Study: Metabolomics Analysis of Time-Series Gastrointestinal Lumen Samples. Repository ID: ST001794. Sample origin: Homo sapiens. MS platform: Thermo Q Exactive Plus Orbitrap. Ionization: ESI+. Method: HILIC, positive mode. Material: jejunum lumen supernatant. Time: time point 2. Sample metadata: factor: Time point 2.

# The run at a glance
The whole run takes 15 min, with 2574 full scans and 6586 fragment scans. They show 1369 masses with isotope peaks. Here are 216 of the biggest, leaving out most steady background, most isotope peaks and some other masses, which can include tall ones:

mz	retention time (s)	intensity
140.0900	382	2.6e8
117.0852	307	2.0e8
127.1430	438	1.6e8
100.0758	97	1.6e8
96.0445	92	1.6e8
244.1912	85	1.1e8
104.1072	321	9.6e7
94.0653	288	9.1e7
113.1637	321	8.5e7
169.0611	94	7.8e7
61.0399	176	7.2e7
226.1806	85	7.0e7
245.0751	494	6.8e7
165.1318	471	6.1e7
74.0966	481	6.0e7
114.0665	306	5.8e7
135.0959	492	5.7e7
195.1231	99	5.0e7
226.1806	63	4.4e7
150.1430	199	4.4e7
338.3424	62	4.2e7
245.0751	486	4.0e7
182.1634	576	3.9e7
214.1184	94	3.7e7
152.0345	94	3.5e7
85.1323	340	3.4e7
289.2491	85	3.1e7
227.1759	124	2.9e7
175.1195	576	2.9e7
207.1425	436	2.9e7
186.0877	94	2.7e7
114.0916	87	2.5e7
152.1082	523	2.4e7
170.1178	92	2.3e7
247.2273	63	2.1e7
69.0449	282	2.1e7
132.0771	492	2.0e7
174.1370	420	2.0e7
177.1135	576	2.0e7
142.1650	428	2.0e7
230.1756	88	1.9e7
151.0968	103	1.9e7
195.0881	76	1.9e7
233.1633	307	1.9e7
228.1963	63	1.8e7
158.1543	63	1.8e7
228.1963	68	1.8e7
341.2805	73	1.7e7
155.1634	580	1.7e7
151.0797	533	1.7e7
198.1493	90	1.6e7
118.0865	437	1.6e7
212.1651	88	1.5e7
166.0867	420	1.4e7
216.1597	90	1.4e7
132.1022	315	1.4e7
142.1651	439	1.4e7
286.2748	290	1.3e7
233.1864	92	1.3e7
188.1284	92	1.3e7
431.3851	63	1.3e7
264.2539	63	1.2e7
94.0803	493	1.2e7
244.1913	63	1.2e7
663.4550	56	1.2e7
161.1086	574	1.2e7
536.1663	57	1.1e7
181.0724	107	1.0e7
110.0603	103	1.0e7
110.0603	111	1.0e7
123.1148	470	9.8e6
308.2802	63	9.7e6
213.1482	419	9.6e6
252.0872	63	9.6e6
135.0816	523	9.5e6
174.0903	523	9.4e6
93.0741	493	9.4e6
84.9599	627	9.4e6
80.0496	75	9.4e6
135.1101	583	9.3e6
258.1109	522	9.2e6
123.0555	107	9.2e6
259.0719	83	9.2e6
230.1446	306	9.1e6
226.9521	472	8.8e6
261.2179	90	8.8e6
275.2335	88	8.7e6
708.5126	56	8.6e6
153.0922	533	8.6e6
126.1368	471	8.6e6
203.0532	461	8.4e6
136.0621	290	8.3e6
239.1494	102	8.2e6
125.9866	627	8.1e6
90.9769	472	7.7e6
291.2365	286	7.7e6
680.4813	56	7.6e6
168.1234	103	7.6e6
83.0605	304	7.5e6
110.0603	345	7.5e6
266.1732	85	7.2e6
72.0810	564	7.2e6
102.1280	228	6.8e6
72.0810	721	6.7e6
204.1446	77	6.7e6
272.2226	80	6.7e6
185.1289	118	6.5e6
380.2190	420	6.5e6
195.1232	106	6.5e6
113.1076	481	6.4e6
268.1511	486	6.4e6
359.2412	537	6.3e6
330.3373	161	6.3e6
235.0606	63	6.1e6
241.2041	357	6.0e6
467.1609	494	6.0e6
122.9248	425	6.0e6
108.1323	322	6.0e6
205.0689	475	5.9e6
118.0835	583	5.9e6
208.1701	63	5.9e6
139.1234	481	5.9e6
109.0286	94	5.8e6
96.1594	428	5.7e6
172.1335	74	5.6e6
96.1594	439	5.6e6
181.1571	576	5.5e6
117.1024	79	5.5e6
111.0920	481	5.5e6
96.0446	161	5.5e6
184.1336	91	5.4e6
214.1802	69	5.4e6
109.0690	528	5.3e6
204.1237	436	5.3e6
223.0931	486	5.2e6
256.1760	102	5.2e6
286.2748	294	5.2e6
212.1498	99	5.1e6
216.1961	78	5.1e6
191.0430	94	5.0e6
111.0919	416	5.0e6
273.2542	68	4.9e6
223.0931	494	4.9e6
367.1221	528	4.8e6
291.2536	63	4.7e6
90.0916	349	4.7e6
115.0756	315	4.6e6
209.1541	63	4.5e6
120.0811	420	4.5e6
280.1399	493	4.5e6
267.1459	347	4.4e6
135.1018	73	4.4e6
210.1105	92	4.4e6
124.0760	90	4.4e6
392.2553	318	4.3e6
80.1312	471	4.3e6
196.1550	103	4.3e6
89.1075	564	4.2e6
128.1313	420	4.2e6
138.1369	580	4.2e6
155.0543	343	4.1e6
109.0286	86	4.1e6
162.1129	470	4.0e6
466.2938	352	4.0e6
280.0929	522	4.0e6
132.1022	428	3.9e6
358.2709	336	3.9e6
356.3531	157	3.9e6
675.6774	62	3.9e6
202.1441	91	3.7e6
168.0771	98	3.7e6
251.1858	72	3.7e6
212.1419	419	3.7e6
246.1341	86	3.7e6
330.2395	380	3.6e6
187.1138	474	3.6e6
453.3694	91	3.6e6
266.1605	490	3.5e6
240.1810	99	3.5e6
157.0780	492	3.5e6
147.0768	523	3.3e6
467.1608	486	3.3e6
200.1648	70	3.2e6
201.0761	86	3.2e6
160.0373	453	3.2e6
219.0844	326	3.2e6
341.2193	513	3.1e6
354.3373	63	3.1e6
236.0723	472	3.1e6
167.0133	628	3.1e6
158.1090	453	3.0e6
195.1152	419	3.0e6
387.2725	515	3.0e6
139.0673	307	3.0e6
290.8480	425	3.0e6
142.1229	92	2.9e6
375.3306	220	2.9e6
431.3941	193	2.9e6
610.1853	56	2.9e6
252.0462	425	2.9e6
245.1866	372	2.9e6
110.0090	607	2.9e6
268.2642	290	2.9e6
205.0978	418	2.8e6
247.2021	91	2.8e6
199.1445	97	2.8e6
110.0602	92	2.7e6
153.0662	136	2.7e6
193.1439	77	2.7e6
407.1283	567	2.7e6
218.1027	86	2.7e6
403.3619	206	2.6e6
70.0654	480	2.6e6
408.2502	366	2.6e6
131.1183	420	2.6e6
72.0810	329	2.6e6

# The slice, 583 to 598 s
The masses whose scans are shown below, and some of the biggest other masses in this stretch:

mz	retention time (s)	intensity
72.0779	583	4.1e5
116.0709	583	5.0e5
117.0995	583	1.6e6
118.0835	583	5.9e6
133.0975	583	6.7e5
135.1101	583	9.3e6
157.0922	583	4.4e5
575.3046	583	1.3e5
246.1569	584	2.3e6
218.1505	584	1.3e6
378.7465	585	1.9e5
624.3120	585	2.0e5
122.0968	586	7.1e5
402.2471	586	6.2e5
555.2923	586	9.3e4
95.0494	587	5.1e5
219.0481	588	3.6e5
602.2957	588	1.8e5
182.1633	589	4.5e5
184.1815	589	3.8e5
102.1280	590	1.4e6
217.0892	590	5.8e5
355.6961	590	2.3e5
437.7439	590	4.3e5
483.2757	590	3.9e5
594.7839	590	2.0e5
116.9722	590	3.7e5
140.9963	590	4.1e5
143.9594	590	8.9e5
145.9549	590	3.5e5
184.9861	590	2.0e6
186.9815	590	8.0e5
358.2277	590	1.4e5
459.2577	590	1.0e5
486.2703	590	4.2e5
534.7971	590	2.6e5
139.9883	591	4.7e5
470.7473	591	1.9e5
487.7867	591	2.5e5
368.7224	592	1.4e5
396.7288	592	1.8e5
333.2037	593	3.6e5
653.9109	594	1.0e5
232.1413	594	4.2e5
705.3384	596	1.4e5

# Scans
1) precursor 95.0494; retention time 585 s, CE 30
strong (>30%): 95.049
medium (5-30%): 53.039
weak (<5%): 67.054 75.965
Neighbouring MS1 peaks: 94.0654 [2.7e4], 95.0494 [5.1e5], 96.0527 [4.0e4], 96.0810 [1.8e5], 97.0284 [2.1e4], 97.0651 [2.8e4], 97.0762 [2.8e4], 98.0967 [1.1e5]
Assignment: Peaks explained: 67.054 C5H7+, 53.039 C4H5+. The ion is C6H7O+. (p = 1.00).
Candidates, with the chance of each:
Phenol, Oc1ccccc1 as [M+H]+, p=0.14
bicyclo[2.2.0]hex-5-en-2-one, O=C1CC2C=CC12 as [M+H]+, p=0.07
hex-3-en-5-yn-2-one, C#CC=CC(C)=O as [M+H]+, p=0.06
2-methylpyrylium, Cc1cccc[o+]1 as [M]+, p=0.04
other, p=0.69

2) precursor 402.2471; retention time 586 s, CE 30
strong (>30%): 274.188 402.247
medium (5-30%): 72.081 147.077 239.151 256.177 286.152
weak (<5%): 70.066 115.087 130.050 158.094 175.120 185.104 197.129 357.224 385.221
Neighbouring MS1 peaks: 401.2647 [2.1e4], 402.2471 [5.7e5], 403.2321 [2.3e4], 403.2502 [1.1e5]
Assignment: Ion C16H32N7O5+, likely [M+H]+ of C16H31N7O5; structure open. (p = 1.00).
Candidates for C16H31N7O5 [M+H]+, with the chance of each:
Val-Arg-Gln, CC(C)C(N)C(=O)NC(CCCN=C(N)N)C(=O)NC(CCC(N)=O)C(=O)O, p=0.46
other, p=0.54

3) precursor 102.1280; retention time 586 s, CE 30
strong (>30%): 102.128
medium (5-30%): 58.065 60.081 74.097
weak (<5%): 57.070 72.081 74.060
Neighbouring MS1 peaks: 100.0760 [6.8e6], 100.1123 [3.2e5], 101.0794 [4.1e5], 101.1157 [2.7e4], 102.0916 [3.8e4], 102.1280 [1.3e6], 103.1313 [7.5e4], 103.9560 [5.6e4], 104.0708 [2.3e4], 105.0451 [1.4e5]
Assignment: Fragment formulas: 74.097 C4H12N+, 60.081 C3H10N+, 58.065 C3H8N+. The ion is C6H16N+. (p = 1.00)

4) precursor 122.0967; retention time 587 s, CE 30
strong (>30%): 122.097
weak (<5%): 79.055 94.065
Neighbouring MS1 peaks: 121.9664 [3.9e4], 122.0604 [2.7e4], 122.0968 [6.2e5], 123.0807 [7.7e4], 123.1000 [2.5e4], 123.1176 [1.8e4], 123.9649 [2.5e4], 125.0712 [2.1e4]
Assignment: Ion C8H12N+, likely [M+H]+ of C8H11N; structure open. This scan alone may not settle the call. (p = 0.72).
Candidates for C8H11N [M+H]+, with the chance of each:
N-ethylaniline, CCNc1ccccc1, p=0.24
other, p=0.76

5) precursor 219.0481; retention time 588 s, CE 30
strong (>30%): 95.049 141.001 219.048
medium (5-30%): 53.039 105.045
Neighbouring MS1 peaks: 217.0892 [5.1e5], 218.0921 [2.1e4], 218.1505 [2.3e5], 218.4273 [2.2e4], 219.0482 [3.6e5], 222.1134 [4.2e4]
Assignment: The ion is C12H11O2S+. (p = 1.00)

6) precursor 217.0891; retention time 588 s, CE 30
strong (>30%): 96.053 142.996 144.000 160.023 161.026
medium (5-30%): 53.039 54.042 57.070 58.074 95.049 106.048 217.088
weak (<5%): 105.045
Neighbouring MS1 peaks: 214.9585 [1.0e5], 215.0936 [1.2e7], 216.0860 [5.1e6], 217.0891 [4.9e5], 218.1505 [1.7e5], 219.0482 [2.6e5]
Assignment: Reads as magnesium adduct ion (MgC4H16N3O4Na+). (p = 0.55)

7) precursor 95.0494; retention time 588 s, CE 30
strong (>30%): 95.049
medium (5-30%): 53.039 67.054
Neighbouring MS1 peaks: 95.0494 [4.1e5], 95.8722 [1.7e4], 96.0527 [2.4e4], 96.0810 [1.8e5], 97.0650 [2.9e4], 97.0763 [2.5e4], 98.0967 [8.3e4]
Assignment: Ion C6H7O+, likely [M+H]+ of C6H6O; structure open. (p = 0.86).
Candidates for C6H6O [M+H]+, with the chance of each:
Phenol, Oc1ccccc1, p=0.41
bicyclo[2.2.0]hex-5-en-2-one, O=C1CC2C=CC12, p=0.04
other, p=0.55

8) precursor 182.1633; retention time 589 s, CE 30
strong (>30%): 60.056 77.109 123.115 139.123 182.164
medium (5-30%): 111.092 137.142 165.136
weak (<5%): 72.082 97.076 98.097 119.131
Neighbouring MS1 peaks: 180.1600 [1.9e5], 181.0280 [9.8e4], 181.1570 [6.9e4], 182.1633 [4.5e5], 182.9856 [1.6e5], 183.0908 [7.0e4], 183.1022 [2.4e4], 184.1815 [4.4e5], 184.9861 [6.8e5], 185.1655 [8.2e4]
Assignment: Mass differences fit NH3 to 165.136, CH3NO to 137.142.

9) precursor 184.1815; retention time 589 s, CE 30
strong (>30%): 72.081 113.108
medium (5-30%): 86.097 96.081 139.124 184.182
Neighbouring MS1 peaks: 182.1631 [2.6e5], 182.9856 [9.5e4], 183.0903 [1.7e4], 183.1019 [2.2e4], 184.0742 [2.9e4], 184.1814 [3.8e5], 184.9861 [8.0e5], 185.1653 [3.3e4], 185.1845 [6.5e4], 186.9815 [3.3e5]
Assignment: The ion is C10H22N3+. (p = 1.00)

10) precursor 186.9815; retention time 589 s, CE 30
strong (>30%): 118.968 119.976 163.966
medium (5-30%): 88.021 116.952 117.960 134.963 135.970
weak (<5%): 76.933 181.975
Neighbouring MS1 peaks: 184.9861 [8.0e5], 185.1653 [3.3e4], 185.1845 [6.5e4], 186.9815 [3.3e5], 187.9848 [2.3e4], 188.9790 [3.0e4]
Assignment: Likely inorganic or metal-containing ion. (p = 0.80)

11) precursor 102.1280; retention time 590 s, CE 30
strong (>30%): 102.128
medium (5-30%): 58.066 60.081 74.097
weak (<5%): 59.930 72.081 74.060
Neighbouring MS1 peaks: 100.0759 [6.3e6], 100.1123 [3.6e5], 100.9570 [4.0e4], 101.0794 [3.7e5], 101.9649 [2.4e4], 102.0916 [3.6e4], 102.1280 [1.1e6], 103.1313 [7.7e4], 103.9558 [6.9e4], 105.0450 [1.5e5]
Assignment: The ion is C6H16N+. (p = 1.00)

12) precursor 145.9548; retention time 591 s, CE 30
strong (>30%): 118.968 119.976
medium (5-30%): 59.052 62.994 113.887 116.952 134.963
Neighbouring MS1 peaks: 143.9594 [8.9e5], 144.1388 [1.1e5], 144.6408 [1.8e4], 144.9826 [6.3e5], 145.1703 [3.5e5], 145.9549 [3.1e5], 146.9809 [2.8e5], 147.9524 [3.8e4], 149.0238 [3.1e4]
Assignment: Likely inorganic or metal-containing ion. (p = 0.80)

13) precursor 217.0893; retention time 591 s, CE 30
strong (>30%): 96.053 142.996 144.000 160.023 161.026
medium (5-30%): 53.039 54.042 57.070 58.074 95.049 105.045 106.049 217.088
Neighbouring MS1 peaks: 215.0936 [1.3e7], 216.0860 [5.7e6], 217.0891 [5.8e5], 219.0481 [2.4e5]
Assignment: Reads as magnesium adduct ion (MgC4H16N3O4Na+). (p = 0.55)

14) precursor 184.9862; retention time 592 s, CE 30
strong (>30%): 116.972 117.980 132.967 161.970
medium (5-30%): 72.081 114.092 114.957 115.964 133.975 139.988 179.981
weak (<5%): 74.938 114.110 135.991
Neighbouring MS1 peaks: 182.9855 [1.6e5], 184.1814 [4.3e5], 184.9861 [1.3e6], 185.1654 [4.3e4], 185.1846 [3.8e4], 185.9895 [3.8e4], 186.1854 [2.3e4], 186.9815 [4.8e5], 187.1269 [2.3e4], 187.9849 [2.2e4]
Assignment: Likely inorganic or metal-containing ion. (p = 0.80)

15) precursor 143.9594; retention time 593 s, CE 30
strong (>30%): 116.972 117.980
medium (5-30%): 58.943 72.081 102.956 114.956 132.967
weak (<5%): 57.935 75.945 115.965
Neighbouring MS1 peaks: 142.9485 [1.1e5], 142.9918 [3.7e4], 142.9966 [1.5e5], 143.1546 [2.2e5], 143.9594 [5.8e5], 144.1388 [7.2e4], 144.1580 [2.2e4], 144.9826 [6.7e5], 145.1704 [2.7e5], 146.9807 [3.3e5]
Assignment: Likely inorganic or metal-containing ion. (p = 0.80)

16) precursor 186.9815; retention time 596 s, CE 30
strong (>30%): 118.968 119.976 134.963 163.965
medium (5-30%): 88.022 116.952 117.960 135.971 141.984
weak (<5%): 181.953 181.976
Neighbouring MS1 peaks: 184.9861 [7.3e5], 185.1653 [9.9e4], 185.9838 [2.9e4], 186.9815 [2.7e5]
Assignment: Likely inorganic or metal-containing ion. (p = 0.80)

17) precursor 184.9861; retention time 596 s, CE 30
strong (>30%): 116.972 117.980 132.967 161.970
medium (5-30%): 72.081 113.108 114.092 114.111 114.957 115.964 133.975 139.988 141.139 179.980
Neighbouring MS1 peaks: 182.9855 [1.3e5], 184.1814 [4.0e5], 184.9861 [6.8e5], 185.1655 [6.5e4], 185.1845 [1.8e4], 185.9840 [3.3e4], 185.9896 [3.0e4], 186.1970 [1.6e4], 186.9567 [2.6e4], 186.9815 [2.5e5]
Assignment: Likely inorganic or metal-containing ion. (p = 0.80)

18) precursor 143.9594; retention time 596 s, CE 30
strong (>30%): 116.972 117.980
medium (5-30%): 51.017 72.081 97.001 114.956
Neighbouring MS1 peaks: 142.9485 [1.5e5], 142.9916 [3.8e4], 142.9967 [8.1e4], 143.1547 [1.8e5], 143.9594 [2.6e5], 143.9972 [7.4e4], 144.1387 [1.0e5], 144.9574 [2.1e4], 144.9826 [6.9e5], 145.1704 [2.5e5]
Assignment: Likely inorganic or metal-containing ion. (p = 0.80)

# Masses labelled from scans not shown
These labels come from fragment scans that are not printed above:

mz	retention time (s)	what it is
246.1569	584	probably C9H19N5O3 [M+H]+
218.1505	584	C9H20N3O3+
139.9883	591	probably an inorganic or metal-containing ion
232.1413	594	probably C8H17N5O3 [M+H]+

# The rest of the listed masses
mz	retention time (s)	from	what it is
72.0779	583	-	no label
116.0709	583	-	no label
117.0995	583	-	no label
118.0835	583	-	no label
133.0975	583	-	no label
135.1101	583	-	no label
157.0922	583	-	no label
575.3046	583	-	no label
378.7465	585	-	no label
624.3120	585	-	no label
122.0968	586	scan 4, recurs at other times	probably C8H11N [M+H]+ (perhaps background, or a peak's tail)
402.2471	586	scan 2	probably C16H31N7O5 [M+H]+
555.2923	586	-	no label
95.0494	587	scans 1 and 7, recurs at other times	probably C6H6O [M+H]+ (perhaps background, or a peak's tail)
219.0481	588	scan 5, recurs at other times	C12H11O2S+ (perhaps background, or a peak's tail)
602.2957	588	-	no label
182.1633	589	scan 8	no label
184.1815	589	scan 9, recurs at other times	C10H22N3+ (perhaps background, or a peak's tail)
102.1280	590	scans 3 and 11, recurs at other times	C6H16N+ (perhaps background, or a peak's tail)
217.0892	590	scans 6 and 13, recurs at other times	probably a magnesium adduct ion (perhaps background, or a peak's tail)
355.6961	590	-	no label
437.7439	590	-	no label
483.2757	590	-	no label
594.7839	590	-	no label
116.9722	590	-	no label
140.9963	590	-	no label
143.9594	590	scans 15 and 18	probably an inorganic or metal-containing ion
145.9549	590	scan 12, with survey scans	probably an isotope peak of 143.9594
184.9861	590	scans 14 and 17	probably an inorganic or metal-containing ion
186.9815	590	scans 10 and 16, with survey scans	probably an isotope peak of 184.9861
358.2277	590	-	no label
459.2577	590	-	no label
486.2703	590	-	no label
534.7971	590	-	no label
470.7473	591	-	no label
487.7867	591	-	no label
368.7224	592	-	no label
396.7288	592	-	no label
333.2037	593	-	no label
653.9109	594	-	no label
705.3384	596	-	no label